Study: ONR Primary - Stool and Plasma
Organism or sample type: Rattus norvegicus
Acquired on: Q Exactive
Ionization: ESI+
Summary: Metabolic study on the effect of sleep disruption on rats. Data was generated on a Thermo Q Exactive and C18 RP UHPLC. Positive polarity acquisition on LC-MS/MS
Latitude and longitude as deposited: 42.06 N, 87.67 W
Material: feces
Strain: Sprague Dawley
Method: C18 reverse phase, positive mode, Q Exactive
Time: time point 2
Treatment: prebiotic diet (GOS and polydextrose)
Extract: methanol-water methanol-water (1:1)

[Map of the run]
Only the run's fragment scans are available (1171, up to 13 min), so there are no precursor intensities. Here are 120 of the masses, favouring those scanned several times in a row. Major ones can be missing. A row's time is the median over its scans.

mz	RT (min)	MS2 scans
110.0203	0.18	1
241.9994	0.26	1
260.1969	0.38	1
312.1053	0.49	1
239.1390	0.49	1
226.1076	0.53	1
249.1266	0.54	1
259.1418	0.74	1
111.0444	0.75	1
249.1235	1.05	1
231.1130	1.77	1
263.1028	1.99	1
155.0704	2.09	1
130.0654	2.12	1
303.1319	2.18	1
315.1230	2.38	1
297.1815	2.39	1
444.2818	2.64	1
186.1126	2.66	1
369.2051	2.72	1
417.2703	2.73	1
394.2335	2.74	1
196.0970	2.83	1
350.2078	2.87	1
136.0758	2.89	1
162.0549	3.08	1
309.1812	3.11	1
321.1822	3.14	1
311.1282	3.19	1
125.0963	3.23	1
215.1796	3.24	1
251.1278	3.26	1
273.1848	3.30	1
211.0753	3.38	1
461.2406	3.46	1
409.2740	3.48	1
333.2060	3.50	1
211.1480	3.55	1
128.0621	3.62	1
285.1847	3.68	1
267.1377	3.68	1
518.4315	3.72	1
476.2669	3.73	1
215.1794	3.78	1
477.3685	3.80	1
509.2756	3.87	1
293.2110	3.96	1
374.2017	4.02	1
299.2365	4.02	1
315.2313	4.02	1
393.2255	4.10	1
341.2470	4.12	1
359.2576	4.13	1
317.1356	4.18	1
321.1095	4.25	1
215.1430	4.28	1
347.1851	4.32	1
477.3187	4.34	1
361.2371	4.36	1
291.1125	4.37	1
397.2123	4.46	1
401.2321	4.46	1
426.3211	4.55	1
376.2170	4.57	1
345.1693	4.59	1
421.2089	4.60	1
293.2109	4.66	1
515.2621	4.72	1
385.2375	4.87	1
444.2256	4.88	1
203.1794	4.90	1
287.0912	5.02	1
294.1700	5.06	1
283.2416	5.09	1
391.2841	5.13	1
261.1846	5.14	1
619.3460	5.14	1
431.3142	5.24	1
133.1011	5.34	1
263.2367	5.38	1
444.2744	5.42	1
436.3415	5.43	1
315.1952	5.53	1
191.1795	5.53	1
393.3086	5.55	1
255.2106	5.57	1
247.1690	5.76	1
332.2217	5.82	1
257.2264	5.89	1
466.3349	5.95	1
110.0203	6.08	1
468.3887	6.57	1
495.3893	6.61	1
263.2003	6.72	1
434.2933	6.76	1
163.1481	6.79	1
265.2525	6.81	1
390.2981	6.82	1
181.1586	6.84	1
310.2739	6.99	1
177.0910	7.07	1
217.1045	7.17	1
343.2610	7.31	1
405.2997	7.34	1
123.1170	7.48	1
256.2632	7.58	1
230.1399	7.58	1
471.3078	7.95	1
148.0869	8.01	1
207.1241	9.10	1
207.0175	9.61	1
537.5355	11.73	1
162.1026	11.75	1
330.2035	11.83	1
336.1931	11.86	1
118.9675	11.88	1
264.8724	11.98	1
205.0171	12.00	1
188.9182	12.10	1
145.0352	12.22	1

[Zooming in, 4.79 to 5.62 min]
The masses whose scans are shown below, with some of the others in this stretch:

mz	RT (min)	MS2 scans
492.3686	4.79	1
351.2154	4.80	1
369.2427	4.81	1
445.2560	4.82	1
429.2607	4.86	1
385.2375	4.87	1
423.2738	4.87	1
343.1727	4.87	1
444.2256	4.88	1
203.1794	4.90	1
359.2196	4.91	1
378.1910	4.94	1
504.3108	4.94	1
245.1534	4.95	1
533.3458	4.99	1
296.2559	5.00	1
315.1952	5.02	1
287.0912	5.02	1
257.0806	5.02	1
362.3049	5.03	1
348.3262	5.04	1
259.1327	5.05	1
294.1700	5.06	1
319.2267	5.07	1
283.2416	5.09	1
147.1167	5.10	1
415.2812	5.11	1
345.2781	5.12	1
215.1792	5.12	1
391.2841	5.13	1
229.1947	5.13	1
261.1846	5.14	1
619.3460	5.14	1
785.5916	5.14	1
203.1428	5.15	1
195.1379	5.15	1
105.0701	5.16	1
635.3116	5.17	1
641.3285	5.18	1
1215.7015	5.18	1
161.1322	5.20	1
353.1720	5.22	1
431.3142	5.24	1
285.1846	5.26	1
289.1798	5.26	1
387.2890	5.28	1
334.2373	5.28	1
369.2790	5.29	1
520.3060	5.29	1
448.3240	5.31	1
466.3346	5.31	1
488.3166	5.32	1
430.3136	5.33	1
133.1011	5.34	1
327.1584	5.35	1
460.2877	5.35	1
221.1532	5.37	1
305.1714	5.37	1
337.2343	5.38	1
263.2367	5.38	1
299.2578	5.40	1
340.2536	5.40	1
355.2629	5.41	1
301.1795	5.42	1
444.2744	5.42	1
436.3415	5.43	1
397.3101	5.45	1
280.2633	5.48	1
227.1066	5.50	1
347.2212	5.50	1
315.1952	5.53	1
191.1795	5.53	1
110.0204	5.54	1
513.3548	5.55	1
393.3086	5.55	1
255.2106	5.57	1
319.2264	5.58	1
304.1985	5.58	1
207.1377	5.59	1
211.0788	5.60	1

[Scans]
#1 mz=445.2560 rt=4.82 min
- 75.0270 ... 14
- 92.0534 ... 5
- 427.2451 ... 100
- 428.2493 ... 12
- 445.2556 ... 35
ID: C24H38NaO6+; most likely C24H38O6 as [M+Na]+. No structure assigned.
Peaks:
  m/z 427.2451 C24H36NaO5+ loss of H2O
  m/z 445.2556 C24H38NaO6+ precursor

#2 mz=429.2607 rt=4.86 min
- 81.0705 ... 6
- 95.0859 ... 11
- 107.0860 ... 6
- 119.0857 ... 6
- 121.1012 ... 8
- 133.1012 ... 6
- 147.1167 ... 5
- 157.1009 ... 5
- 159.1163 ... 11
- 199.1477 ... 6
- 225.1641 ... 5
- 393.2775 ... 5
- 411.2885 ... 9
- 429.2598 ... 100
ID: C24H38NaO5+; most likely C24H38O5 as [M+Na]+. No structure assigned. A better scan would help confirm this.
Candidates for C24H38O5 [M+Na]+, with the chance of each:
  3-Dehydrocholic acid, CC(CCC(=O)O)C1CCC2C3C(O)CC4CC(=O)CCC4(C)C3CC(O)C12C, p=0.20
  3alpha,6beta,7beta-Trihydroxy-5beta-chol-22-en-24-oic Acid, CC(C=CC(=O)O)C1CCC2C3C(O)C(O)C4CC(O)CCC4(C)C3CCC12C, p=0.14
  not listed, p=0.66
Peaks:
  m/z 81.0705 C6H9+
  m/z 95.0859 C7H11+
  m/z 107.0860 C8H11+
  m/z 119.0857 C9H11+
  m/z 121.1012 C9H13+
  m/z 133.1012 C10H13+
  m/z 147.1167 C11H15+
  m/z 157.1009 C12H13+
  m/z 159.1163 C12H15+
  m/z 199.1477 C15H19+
  m/z 225.1641 C17H21+
  m/z 429.2598 C24H38NaO5+ precursor

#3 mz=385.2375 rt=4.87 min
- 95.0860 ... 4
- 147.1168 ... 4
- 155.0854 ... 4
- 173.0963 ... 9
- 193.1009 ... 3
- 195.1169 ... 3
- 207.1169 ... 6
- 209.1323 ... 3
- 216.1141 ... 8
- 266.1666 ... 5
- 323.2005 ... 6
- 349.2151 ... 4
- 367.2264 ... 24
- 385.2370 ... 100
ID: The ion is C24H33O4+. Class: Steroids and steroid derivatives.
Peaks:
  m/z 95.0860 C7H11+
  m/z 147.1168 C11H15+
  m/z 155.0854 C12H11+
  m/z 173.0963 C12H13O+
  m/z 193.1009 C15H13+ loss of C9H20O4
  m/z 195.1169 C15H15+ loss of C9H18O4
  m/z 207.1169 C16H15+ loss of C8H18O4
  m/z 209.1323 C16H17+ loss of C8H16O4
  m/z 216.1141 C14H16O2+•
  m/z 266.1666 C19H22O+•
  m/z 323.2005 C22H27O2+ loss of C2H6O2
  m/z 367.2264 C24H31O3+ loss of H2O
  m/z 385.2370 C24H33O4+ precursor

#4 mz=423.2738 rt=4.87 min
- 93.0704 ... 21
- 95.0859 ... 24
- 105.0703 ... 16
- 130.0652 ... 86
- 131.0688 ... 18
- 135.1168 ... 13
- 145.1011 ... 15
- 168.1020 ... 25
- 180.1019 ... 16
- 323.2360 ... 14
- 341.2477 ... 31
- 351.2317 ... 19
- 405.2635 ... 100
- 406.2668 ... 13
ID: Appears at about the same time as scan 1, and together they fit one molecule, C24H38O6, as [M+Na]+ there and [M+H]+ here. The ion is then C24H39O6+.
Peaks:
  m/z 93.0704 C7H9+
  m/z 95.0859 C7H11+
  m/z 105.0703 C8H9+
  m/z 135.1168 C10H15+
  m/z 145.1011 C11H13+
  m/z 341.2477 C23H33O2+
  m/z 351.2317 C24H31O2+
  m/z 405.2635 C24H37O5+ loss of H2O

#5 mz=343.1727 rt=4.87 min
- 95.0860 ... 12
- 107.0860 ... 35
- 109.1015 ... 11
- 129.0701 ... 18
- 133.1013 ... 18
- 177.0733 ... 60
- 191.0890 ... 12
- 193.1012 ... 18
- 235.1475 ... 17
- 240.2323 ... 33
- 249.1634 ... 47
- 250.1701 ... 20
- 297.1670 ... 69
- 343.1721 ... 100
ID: Best ion formula, uncertain: C21H27O2S+.
Peaks:
  m/z 95.0860 C7H11+
  m/z 107.0860 C8H11+
  m/z 109.1015 C8H13+
  m/z 129.0701 C10H9+
  m/z 133.1013 C10H13+
  m/z 177.0733 C11H13S+ loss of C10H14O2
  m/z 191.0890 C12H15S+ loss of C9H12O2
  m/z 193.1012 C15H13+ loss of C6H14O2S
  m/z 249.1634 C19H21+ loss of C2H6O2S
  m/z 297.1670 C20H25S+ loss of CH2O2
  m/z 343.1721 C21H27O2S+ precursor

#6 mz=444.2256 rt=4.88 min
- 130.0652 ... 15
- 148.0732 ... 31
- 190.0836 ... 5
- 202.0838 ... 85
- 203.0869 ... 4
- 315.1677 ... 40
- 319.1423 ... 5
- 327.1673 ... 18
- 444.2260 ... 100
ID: Best ion formula, uncertain: C25H31N3NaO3+. A better scan would help confirm this.
Peaks:
  m/z 130.0652 C9H8N+
  m/z 148.0732 C7H11NNaO+
  m/z 190.0836 C9H13NNaO2+
  m/z 202.0838 C10H13NNaO2+
  m/z 315.1677 C16H24N2NaO3+ loss of C9H7N
  m/z 319.1423 C18H20N2NaO2+ loss of C7H11NO
  m/z 444.2260 C25H31N3NaO3+ precursor

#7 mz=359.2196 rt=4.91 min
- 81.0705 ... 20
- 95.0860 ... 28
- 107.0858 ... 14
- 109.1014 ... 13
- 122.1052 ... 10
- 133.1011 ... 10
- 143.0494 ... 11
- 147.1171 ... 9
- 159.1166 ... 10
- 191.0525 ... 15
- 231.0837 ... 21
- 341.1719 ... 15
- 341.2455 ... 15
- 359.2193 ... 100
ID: Best ion formula, uncertain: C20H32NaO4+.
Peaks:
  m/z 81.0705 C6H9+
  m/z 95.0860 C7H11+
  m/z 107.0858 C8H11+
  m/z 109.1014 C8H13+
  m/z 133.1011 C10H13+
  m/z 143.0494 C10H7O+
  m/z 147.1171 C11H15+
  m/z 159.1166 C12H15+
  m/z 359.2193 C20H32NaO4+ precursor

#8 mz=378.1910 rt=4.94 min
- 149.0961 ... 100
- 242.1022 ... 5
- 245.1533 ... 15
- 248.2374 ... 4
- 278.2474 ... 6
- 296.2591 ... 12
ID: Tentatively Triptolide, CC(C)C12OC1C1OC13C1(C)CCC4=C(COC4=O)C1CC1OC13C2O or a related isomer (C20H24O6, [M+NH4]+). Another ion of the same compound would help confirm this.
Peaks:
  m/z 149.0961 C10H13O+
  m/z 242.1022 C11H16NO5+ loss of C9H12O
  m/z 245.1533 C16H21O2+ loss of C4H7NO4

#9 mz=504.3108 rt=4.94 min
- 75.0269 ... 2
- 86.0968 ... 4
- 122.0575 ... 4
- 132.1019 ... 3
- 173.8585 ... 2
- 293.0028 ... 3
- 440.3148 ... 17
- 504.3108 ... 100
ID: Low-mass fragments fit 132.1019 C6H14NO2+, 86.0968 C5H12N+. Possible markers: 86.0968 (leucine or isoleucine immonium).

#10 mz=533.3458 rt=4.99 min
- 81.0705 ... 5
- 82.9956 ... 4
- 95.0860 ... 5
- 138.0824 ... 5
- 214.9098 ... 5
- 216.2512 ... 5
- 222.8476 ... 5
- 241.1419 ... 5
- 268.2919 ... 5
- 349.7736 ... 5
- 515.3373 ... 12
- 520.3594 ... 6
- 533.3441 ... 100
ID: Best ion formula, uncertain: C29H50NaO7+. A better scan would help confirm this.

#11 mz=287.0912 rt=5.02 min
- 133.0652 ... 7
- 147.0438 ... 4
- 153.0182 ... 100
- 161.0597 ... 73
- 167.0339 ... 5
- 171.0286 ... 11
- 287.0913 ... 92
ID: C16H14O5, seen as [M+H]+. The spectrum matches isosakuranetin, COc1ccc(C2CC(=O)c3c(O)cc(O)cc3O2)cc1 (MSI level 2).
Peaks:
  m/z 133.0652 C9H9O+ loss of C7H6O4
  m/z 153.0182 C7H5O4+ loss of C9H10O
  m/z 161.0597 C10H9O2+ loss of C6H6O3
  m/z 171.0286 C7H7O5+ loss of C9H8
  m/z 287.0913 C16H15O5+ precursor

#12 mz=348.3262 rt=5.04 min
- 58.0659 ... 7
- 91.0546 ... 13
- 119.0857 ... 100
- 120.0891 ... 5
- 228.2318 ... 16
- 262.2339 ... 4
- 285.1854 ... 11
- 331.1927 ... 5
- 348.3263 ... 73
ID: The ion is C23H42NO+. Class: Benzene and substituted derivatives.
Peaks:
  m/z 58.0659 C3H8N+
  m/z 91.0546 C7H7+
  m/z 119.0857 C9H11+
  m/z 228.2318 C14H30NO+ loss of C9H12
  m/z 348.3263 C23H42NO+ precursor

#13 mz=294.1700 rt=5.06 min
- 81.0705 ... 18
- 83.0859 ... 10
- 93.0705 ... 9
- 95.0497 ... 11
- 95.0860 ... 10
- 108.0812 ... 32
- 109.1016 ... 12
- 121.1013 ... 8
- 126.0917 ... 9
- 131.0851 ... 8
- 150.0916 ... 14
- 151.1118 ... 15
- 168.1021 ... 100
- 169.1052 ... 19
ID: The ion is C16H24NO4+.
Peaks:
  m/z 81.0705 C6H9+
  m/z 83.0859 C6H11+
  m/z 93.0705 C7H9+
  m/z 95.0497 C6H7O+ loss of C10H17NO3
  m/z 95.0860 C7H11+ loss of C9H13NO4
  m/z 108.0812 C7H10N+ loss of C9H14O4
  m/z 109.1016 C8H13+ loss of C8H11NO4
  m/z 121.1013 C9H13+ loss of C7H11NO4
  m/z 126.0917 C7H12NO+ loss of C9H12O3
  m/z 131.0851 C10H11+ loss of C6H13NO4
  m/z 150.0916 C9H12NO+ loss of C7H12O3
  m/z 151.1118 C10H15O+ loss of C6H9NO3
  m/z 168.1021 C9H14NO2+ loss of C7H10O2

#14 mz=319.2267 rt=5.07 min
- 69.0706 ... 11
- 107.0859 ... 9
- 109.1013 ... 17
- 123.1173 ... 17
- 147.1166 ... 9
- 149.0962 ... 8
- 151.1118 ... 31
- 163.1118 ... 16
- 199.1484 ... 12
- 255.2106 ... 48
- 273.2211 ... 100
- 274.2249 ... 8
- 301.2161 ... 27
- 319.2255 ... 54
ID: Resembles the [M+H-H2O]+ spectrum of 7-hydroxy-1,4a-dimethyl-9-oxo-7-propan-2-yl-2,3,4,4b,5,6,10,10a-octahydrophenanthrene-1-carboxylic acid (CC(C)C1(O)C=C2C(=O)CC3C(C)(C(=O)O)CCCC3(C)C2CC1, m/z 317.2111); the precursor differs by +H2. That gives C20H31O3+. Most simply two more hydrogens (a reduced form), position undetermined. The formula is firmer than the structure.
Peaks:
  m/z 107.0859 C8H11+
  m/z 109.1013 C8H13+
  m/z 123.1173 C9H15+ loss of C11H16O3
  m/z 147.1166 C11H15+ loss of C9H16O3
  m/z 149.0962 C10H13O+ loss of C10H18O2
  m/z 151.1118 C10H15O+ loss of C10H16O2
  m/z 163.1118 C11H15O+ loss of C9H16O2
  m/z 199.1484 C15H19+ loss of C5H12O3
  m/z 255.2106 C19H27+ loss of CH2O2 + H2O
  m/z 273.2211 C19H29O+ loss of CH2O2
  m/z 301.2161 C20H29O2+ loss of H2O
  m/z 319.2255 C20H31O3+ precursor

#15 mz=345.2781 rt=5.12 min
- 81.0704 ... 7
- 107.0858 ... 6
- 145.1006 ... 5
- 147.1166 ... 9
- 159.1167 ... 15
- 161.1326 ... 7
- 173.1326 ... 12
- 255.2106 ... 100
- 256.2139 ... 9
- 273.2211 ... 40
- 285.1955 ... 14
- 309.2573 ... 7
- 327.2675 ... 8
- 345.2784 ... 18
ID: The ion is C23H37O2+. Class: Steroids and steroid derivatives.
Peaks:
  m/z 81.0704 C6H9+
  m/z 107.0858 C8H11+
  m/z 145.1006 C11H13+
  m/z 147.1166 C11H15+ loss of C12H22O2
  m/z 159.1167 C12H15+ loss of C11H22O2
  m/z 161.1326 C12H17+ loss of C11H20O2
  m/z 173.1326 C13H17+ loss of C10H20O2
  m/z 255.2106 C19H27+ loss of C4H10O2
  m/z 273.2211 C19H29O+ loss of C4H8O
  m/z 309.2573 C23H33+ loss of 2 H2O
  m/z 345.2784 C23H37O2+ precursor

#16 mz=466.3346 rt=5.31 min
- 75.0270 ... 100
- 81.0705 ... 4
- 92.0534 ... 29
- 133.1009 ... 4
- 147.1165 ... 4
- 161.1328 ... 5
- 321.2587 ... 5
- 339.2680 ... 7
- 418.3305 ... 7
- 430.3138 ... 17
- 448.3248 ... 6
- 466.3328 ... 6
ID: Tentatively CSCCNC(=O)CCC(C)C1CCC2C3CCC4CC(O)CCC4(C)C3CC(O)C12C or a related isomer (C27H47NO3S, [M+H]+). Class: Steroids and steroid derivatives.
Candidates for C27H47NO3S [M+H]+, with the chance of each:
  CSCCNC(=O)CCC(C)C1CCC2C3CCC4CC(O)CCC4(C)C3CC(O)C12C, p=0.32
  CSCCNC(=O)CCC(C)C1CCC2C3C(O)CC4CC(O)CCC4(C)C3CCC12C, p=0.19
  not listed, p=0.49
Peaks:
  m/z 75.0270 C3H7S+
  m/z 81.0705 C6H9+
  m/z 92.0534 C3H10NS+
  m/z 133.1009 C10H13+
  m/z 147.1165 C11H15+
  m/z 161.1328 C12H17+
  m/z 321.2587 C24H33+
  m/z 339.2680 C24H35O+
  m/z 430.3138 C27H44NOS+ loss of 2 H2O
  m/z 448.3248 C27H46NO2S+ loss of H2O
  m/z 466.3328 C27H48NO3S+ precursor

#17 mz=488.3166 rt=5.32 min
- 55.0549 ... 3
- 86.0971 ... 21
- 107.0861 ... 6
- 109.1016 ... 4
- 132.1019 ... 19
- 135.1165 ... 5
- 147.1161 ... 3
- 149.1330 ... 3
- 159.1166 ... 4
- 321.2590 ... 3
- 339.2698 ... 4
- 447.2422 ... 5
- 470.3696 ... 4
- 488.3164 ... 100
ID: Appears at about the same time as scan 16, and together they fit one molecule, C27H47NO3S, as [M+H]+ there and [M+Na]+ here. Tentatively CSCCNC(=O)CCC(C)C1CCC2C3CCC4CC(O)CCC4(C)C3CC(O)C12C or a related isomer (C27H47NO3S, [M+Na]+). Class: Steroids and steroid derivatives. Another ion of the same compound would help confirm this.
Peaks:
  m/z 55.0549 C4H7+
  m/z 86.0971 C5H12N+
  m/z 107.0861 C8H11+
  m/z 109.1016 C8H13+
  m/z 132.1019 C6H14NO2+
  m/z 135.1165 C10H15+
  m/z 147.1161 C11H15+
  m/z 149.1330 C11H17+
  m/z 159.1166 C12H15+
  m/z 488.3164 C27H47NNaO3S+ precursor

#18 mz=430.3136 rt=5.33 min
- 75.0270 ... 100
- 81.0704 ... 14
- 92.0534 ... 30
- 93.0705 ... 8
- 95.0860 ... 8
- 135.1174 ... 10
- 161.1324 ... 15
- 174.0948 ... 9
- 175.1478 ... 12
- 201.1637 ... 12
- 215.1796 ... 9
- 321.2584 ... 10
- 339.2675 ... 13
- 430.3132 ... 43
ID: Comes out with scan 16, and the two masses fit one molecule, C27H47NO3S, as [M+H]+ there and [M+H-2H2O]+ here. That would make the ion C27H44NOS+.
Candidates for C27H47NO3S [M+H-2H2O]+, with the chance of each:
  CSCCNC(=O)CCC(C)C1CCC2C3C(O)CC4CC(O)CCC4(C)C3CCC12C, p=0.24
  CSCCNC(=O)CCC(C)C1CCC2C3CC(O)C4CC(O)CCC4(C)C3CCC12C (in silico), p=0.11
  CSCCNC(=O)CCC(C)C1CCC2C3CCC4CC(O)CCC4(C)C3CC(O)C12C, p=0.04
  not listed, p=0.61
Peaks:
  m/z 75.0270 C3H7S+
  m/z 81.0704 C6H9+
  m/z 92.0534 C3H10NS+
  m/z 93.0705 C7H9+
  m/z 95.0860 C7H11+
  m/z 135.1174 C10H15+
  m/z 161.1324 C12H17+
  m/z 174.0948 C8H16NOS+
  m/z 175.1478 C13H19+
  m/z 201.1637 C15H21+
  m/z 215.1796 C16H23+
  m/z 321.2584 C24H33+
  m/z 430.3132 C27H44NOS+ precursor

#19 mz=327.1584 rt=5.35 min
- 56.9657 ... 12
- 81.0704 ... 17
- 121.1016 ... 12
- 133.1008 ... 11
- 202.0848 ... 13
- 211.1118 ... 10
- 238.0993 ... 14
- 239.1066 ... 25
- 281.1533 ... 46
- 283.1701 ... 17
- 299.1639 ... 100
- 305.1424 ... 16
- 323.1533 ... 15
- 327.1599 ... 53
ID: The ion is C20H23O4+.
Candidates for C20H24O5 [M+H-H2O]+, with the chance of each:
  Galdosol, CC(C)c1cc2c(c(O)c1O)C13CCCC(C)(C)C1C(OC3=O)C2=O, p=0.13
  not listed, p=0.87
Peaks:
  m/z 81.0704 C6H9+
  m/z 121.1016 C9H13+
  m/z 133.1008 C10H13+ loss of C10H10O4
  m/z 211.1118 C15H15O+ loss of C5H8O3
  m/z 238.0993 C16H14O2+•
  m/z 239.1066 C16H15O2+ loss of C4H8O2
  m/z 281.1533 C19H21O2+ loss of CH2O2
  m/z 283.1701 C19H23O2+ loss of CO2
  m/z 299.1639 C19H23O3+ loss of CO
  m/z 327.1599 C20H23O4+ precursor

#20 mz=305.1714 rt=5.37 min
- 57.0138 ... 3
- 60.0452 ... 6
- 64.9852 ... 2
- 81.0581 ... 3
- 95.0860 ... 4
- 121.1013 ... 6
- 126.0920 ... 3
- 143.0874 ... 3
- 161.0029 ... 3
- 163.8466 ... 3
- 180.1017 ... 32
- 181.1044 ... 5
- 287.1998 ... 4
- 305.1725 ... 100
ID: Low-mass fragments fit 126.0920 C7H12NO+, 121.1013 C9H13+, 95.0860 C7H11+.

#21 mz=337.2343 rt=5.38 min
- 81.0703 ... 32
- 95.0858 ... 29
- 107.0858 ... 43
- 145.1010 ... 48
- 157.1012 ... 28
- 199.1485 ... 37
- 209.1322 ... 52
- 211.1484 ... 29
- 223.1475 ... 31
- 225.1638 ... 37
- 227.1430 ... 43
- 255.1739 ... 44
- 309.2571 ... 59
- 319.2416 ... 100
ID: Best ion formula, uncertain: C18H34NaO4+. Another ion of the same compound would help confirm this.

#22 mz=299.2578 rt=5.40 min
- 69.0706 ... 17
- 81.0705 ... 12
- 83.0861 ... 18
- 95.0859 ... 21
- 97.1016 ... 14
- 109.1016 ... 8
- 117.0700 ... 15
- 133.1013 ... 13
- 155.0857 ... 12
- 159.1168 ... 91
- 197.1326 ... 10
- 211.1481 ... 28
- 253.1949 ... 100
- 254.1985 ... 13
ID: Best ion formula, uncertain: C18H35O3+.
Candidates for C18H34O3 [M+H]+, with the chance of each:
  FA 18:1+1O, CCCCCCCCC1OC1CCCCCCCC(=O)O, p=0.07
  not listed, p=0.93
Peaks:
  m/z 69.0706 C5H9+
  m/z 81.0705 C6H9+
  m/z 83.0861 C6H11+
  m/z 95.0859 C7H11+
  m/z 97.1016 C7H13+
  m/z 109.1016 C8H13+ loss of C10H22O3
  m/z 117.0700 C9H9+
  m/z 133.1013 C10H13+
  m/z 159.1168 C12H15+

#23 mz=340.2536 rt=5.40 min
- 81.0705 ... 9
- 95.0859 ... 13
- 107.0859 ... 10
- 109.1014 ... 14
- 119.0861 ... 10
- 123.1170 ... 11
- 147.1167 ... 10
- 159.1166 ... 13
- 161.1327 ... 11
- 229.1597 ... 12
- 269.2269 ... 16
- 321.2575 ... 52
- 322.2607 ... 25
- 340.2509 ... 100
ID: Low-mass fragments fit 123.1170 C9H15+, 119.0861 C9H11+, 109.1014 C8H13+, 107.0859 C8H11+, 95.0859 C7H11+.

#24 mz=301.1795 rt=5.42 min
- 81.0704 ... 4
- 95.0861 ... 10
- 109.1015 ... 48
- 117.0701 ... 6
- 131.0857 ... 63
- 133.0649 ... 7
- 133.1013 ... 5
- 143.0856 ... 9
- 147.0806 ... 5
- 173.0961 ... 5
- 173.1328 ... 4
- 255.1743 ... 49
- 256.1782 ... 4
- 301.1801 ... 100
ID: The ion is C19H25O3+. Class: Prenol lipids.
Peaks:
  m/z 81.0704 C6H9+
  m/z 95.0861 C7H11+
  m/z 109.1015 C8H13+ loss of C11H12O3
  m/z 117.0701 C9H9+ loss of C10H16O3
  m/z 131.0857 C10H11+ loss of C9H14O3
  m/z 133.0649 C9H9O+ loss of C10H16O2
  m/z 133.1013 C10H13+ loss of C9H12O3
  m/z 143.0856 C11H11+ loss of C8H14O3
  m/z 147.0806 C10H11O+ loss of C9H14O2
  m/z 173.0961 C12H13O+ loss of C7H12O2
  m/z 173.1328 C13H17+ loss of C6H8O3
  m/z 255.1743 C18H23O+ loss of CH2O2
  m/z 301.1801 C19H25O3+ precursor

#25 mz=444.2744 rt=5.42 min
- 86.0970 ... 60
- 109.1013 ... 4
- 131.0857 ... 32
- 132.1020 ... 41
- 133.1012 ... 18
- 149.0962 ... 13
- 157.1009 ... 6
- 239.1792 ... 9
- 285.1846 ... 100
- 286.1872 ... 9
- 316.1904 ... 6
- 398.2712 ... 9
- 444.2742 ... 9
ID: C26H38NO5+; most likely C26H37NO5 as [M+H]+. No structure assigned. Class: Prenol lipids.
Candidates for C26H37NO5 [M+H]+, with the chance of each:
  CCC(C)C(NC(=O)C(C)c1ccc2c(c1)CCC1C(C)(C(=O)O)CCCC21C)C(=O)O (in silico), p=0.10
  not listed, p=0.90
Peaks:
  m/z 86.0970 C5H12N+
  m/z 109.1013 C8H13+
  m/z 131.0857 C10H11+
  m/z 132.1020 C6H14NO2+
  m/z 133.1012 C10H13+
  m/z 149.0962 C10H13O+
  m/z 157.1009 C12H13+
  m/z 239.1792 C18H23+
  m/z 285.1846 C19H25O2+ loss of C7H13NO3
  m/z 316.1904 C19H26NO3+ loss of C7H12O2
  m/z 444.2742 C26H38NO5+ precursor

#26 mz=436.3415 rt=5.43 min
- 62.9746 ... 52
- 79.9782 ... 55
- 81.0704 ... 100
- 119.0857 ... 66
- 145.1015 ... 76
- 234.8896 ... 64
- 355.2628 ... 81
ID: Tentatively Maxacalcitol, C=C1C(=CC=C2CCCC3(C)C2CCC3C(C)OCCC(C)(C)O)CC(O)CC1O (C26H42O4, [M+NH4]+).
Candidates for C26H42O4 [M+NH4]+, with the chance of each:
  Maxacalcitol, C=C1C(=CC=C2CCCC3(C)C2CCC3C(C)OCCC(C)(C)O)CC(O)CC1O, p=0.56
  not listed, p=0.44
Peaks:
  m/z 81.0704 C6H9+
  m/z 119.0857 C9H11+
  m/z 145.1015 C11H13+
  m/z 355.2628 C24H35O2+

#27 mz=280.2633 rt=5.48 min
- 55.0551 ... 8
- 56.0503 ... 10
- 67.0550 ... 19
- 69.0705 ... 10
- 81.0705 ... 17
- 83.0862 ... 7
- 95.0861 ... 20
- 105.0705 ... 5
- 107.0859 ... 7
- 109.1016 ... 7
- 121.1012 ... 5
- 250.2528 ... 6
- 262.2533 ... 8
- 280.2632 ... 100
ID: A weak lead: SPB 18:2;O2, C18H35NO2, [M+H-H2O]+.
Peaks:
  m/z 55.0551 C4H7+
  m/z 56.0503 C3H6N+
  m/z 67.0550 C5H7+
  m/z 69.0705 C5H9+
  m/z 81.0705 C6H9+ loss of C12H25NO
  m/z 83.0862 C6H11+ loss of C12H23NO
  m/z 95.0861 C7H11+ loss of C11H23NO
  m/z 105.0705 C8H9+
  m/z 107.0859 C8H11+ loss of C10H23NO
  m/z 109.1016 C8H13+ loss of C10H21NO
  m/z 121.1012 C9H13+ loss of C9H21NO
  m/z 250.2528 C17H32N+ loss of CH2O
  m/z 262.2533 C18H32N+ loss of H2O
  m/z 280.2632 C18H34NO+ precursor

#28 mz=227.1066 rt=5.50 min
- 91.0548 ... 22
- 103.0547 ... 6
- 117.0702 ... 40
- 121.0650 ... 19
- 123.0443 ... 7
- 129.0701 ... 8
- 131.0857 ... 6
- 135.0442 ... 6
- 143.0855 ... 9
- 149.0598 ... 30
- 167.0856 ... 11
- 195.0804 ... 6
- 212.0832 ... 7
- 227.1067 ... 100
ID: Tentatively Pinosylvin methyl ether, COc1cc(O)cc(C=Cc2ccccc2)c1 (C15H14O2, [M+H]+). Class: Stilbenes.
Candidates for C15H14O2 [M+H]+, with the chance of each:
  Pinosylvin methyl ether, COc1cc(O)cc(C=Cc2ccccc2)c1, p=0.65
  C=C1C(OC)=CC(=O)C1C=Cc1ccccc1, p=0.04
  5-methoxy-2-[(E)-2-phenylethenyl]phenol, COc1ccc(C=Cc2ccccc2)c(O)c1, p=0.03
  not listed, p=0.28
Peaks:
  m/z 91.0548 C7H7+ loss of C8H8O2
  m/z 103.0547 C8H7+ loss of C7H8O2
  m/z 117.0702 C9H9+ loss of C6H6O2
  m/z 121.0650 C8H9O+ loss of C7H6O
  m/z 123.0443 C7H7O2+ loss of C8H8
  m/z 129.0701 C10H9+ loss of C5H6O2
  m/z 131.0857 C10H11+ loss of C5H4O2
  m/z 135.0442 C8H7O2+ loss of C7H8
  m/z 143.0855 C11H11+ loss of C4H4O2
  m/z 149.0598 C9H9O2+ loss of C6H6
  m/z 167.0856 C13H11+ loss of C2H4O2
  m/z 195.0804 C14H11O+ loss of CH4O
  m/z 212.0832 C14H12O2+•
  m/z 227.1067 C15H15O2+ precursor

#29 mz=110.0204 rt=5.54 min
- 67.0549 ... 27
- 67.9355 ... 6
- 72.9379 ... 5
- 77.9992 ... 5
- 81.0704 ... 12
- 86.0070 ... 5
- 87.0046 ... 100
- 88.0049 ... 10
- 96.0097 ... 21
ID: Likely inorganic or metal-containing ion. A better scan would help confirm this.

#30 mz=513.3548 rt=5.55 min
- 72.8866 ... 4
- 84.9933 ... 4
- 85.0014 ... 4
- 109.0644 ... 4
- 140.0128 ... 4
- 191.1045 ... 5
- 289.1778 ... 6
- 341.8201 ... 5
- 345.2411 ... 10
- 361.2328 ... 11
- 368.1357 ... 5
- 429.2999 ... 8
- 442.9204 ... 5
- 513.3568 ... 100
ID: Best ion formula, uncertain: C30H50NaO5+. A better scan would help confirm this.

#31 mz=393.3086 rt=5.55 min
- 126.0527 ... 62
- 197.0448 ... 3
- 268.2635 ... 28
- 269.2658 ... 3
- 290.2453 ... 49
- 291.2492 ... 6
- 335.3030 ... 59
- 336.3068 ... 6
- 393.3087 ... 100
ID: [M+Na]+ of C21H42N2O3; probably Myristamidopropyl betaine, CCCCCCCCCCCCCC(=O)NCCC[N+](C)(C)CC(=O)[O-] or a near isomer. Class: Carboxylic acids and derivatives.
Peaks:
  m/z 126.0527 C4H9NNaO2+
  m/z 268.2635 C17H34NO+ loss of C4H8NNaO2
  m/z 290.2453 C17H33NNaO+ loss of C4H9NO2
  m/z 335.3030 C19H40N2NaO+ loss of C2H2O2
  m/z 393.3087 C21H42N2NaO3+ precursor

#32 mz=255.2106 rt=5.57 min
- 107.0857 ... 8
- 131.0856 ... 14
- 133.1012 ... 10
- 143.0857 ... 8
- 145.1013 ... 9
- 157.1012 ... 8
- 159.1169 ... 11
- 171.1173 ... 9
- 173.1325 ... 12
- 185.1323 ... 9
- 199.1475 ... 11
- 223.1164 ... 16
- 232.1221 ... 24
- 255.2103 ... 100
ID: Best ion formula, uncertain: C19H27+.
Peaks:
  m/z 107.0857 C8H11+ loss of C11H16
  m/z 131.0856 C10H11+ loss of C9H16
  m/z 133.1012 C10H13+ loss of C9H14
  m/z 143.0857 C11H11+ loss of C8H16
  m/z 145.1013 C11H13+ loss of C8H14
  m/z 157.1012 C12H13+ loss of C7H14
  m/z 159.1169 C12H15+ loss of C7H12
  m/z 171.1173 C13H15+ loss of C6H12
  m/z 173.1325 C13H17+ loss of C6H10
  m/z 185.1323 C14H17+ loss of C5H10
  m/z 199.1475 C15H19+ loss of C4H8
  m/z 255.2103 C19H27+ precursor

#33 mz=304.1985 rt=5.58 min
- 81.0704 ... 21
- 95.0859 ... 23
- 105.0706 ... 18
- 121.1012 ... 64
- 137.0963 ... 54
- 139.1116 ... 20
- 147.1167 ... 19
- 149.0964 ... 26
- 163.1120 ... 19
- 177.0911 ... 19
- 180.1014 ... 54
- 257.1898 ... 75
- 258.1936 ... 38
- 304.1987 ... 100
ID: Best ion formula, uncertain: C19H27O3+. The selected precursor is its M+1 isotope peak.

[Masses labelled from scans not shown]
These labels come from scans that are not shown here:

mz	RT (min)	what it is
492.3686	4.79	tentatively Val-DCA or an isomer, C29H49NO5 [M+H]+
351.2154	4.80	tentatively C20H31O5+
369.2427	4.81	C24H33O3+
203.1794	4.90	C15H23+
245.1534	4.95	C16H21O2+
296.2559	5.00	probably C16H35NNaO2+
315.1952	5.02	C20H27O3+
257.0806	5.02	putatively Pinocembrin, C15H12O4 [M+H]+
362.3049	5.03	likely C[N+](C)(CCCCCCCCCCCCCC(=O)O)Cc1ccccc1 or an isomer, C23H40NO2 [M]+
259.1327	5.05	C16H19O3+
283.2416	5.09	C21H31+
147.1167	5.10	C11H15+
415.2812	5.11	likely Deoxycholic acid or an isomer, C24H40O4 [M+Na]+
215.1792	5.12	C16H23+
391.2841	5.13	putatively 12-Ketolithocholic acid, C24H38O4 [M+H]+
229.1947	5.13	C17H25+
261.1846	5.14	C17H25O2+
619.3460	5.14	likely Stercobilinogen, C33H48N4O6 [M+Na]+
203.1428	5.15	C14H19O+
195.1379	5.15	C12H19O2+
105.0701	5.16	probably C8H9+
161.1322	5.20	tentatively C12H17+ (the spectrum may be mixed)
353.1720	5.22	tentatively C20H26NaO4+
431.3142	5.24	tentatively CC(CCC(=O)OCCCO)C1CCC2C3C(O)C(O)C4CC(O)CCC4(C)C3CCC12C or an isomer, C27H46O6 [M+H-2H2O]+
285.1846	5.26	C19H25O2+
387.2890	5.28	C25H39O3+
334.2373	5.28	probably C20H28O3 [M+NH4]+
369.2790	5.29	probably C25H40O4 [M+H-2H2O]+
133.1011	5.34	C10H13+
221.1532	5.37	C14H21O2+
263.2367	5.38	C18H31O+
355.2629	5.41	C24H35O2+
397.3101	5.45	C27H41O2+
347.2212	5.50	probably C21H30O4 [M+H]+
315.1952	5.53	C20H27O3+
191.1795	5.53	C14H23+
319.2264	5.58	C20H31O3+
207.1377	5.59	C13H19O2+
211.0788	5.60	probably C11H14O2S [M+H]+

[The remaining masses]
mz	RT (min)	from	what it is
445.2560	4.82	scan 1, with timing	probably [M+Na]+ of the molecule that gives 423.2738 (C24H38O6)
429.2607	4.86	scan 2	probably C24H38O5 [M+Na]+
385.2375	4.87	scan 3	C24H33O4+
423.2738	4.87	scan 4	probably C24H38O6 [M+H]+
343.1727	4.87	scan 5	tentatively C21H27O2S+
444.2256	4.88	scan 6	tentatively C25H31N3NaO3+
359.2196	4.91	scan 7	tentatively C20H32NaO4+
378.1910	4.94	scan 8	tentatively Triptolide or an isomer, C20H24O6 [M+NH4]+
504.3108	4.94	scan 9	unassigned
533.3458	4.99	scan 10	tentatively C29H50NaO7+
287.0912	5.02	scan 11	putatively isosakuranetin, C16H14O5 [M+H]+
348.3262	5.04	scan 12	C23H42NO+
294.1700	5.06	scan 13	C16H24NO4+
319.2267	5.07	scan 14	C20H31O3+
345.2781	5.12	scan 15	C23H37O2+
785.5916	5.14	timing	probably [2M+H]+ of the molecule that gives 415.2812 (likely Deoxycholic acid or an isomer)
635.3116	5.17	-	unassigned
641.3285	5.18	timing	probably [M+2Na-H]+ of the molecule that gives 619.3460 (likely Stercobilinogen)
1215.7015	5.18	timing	probably [2M+Na]+ of the molecule that gives 619.3460 (likely Stercobilinogen)
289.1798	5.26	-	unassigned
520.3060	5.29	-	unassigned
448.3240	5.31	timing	probably [M+H-H2O]+ of the molecule that gives 466.3346 (C27H47NO3S)
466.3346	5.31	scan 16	tentatively CSCCNC(=O)CCC(C)C1CCC2C3CCC4CC(O)CCC4(C)C3CC(O)C12C or an isomer, C27H47NO3S [M+H]+
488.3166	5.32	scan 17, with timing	probably [M+Na]+ of the molecule that gives 466.3346 (C27H47NO3S)
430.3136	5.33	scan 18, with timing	probably [M+H-2H2O]+ of the molecule that gives 466.3346 (C27H47NO3S)
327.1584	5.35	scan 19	C20H23O4+
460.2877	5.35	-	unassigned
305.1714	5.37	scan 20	unassigned
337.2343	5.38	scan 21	tentatively C18H34NaO4+
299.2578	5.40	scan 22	tentatively C18H35O3+
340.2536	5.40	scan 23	unassigned
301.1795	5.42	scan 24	C19H25O3+
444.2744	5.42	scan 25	probably C26H37NO5 [M+H]+
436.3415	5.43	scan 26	tentatively Maxacalcitol, C26H42O4 [M+NH4]+
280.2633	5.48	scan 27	tentatively SPB 18:2;O2, C18H35NO2 [M+H-H2O]+
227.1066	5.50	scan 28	tentatively Pinosylvin methyl ether, C15H14O2 [M+H]+
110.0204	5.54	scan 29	probably an inorganic or metal-containing ion
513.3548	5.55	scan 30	tentatively C30H50NaO5+
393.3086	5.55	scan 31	likely Myristamidopropyl betaine or an isomer, C21H42N2O3 [M+Na]+, usually a lab contaminant
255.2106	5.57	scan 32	tentatively C19H27+
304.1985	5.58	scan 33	perhaps an isotope peak of C19H27O3+

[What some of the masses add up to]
- At 4.87 min, 2 masses probably come from one molecule, C24H38O6: 423.2738 [M+H]+ and 445.2560 [M+Na]+.
- At 5.11 min, 2 masses probably come from one molecule, likely Deoxycholic acid or an isomer (C24H40O4): 415.2812 [M+Na]+ and 785.5916 [2M+H]+.
- At 5.14 min, 3 masses probably come from one molecule, likely Stercobilinogen (C33H48N4O6): 619.3460 [M+Na]+, 641.3285 [M+2Na-H]+ and 1215.7015 [2M+Na]+.
- At 5.31 min, 4 masses probably come from one molecule, tentatively CSCCNC(=O)CCC(C)C1CCC2C3CCC4CC(O)CCC4(C)C3CC(O)C12C or an isomer (C27H47NO3S): 466.3346 [M+H]+, 488.3166 [M+Na]+, 448.3240 [M+H-H2O]+ and 430.3136 [M+H-2H2O]+.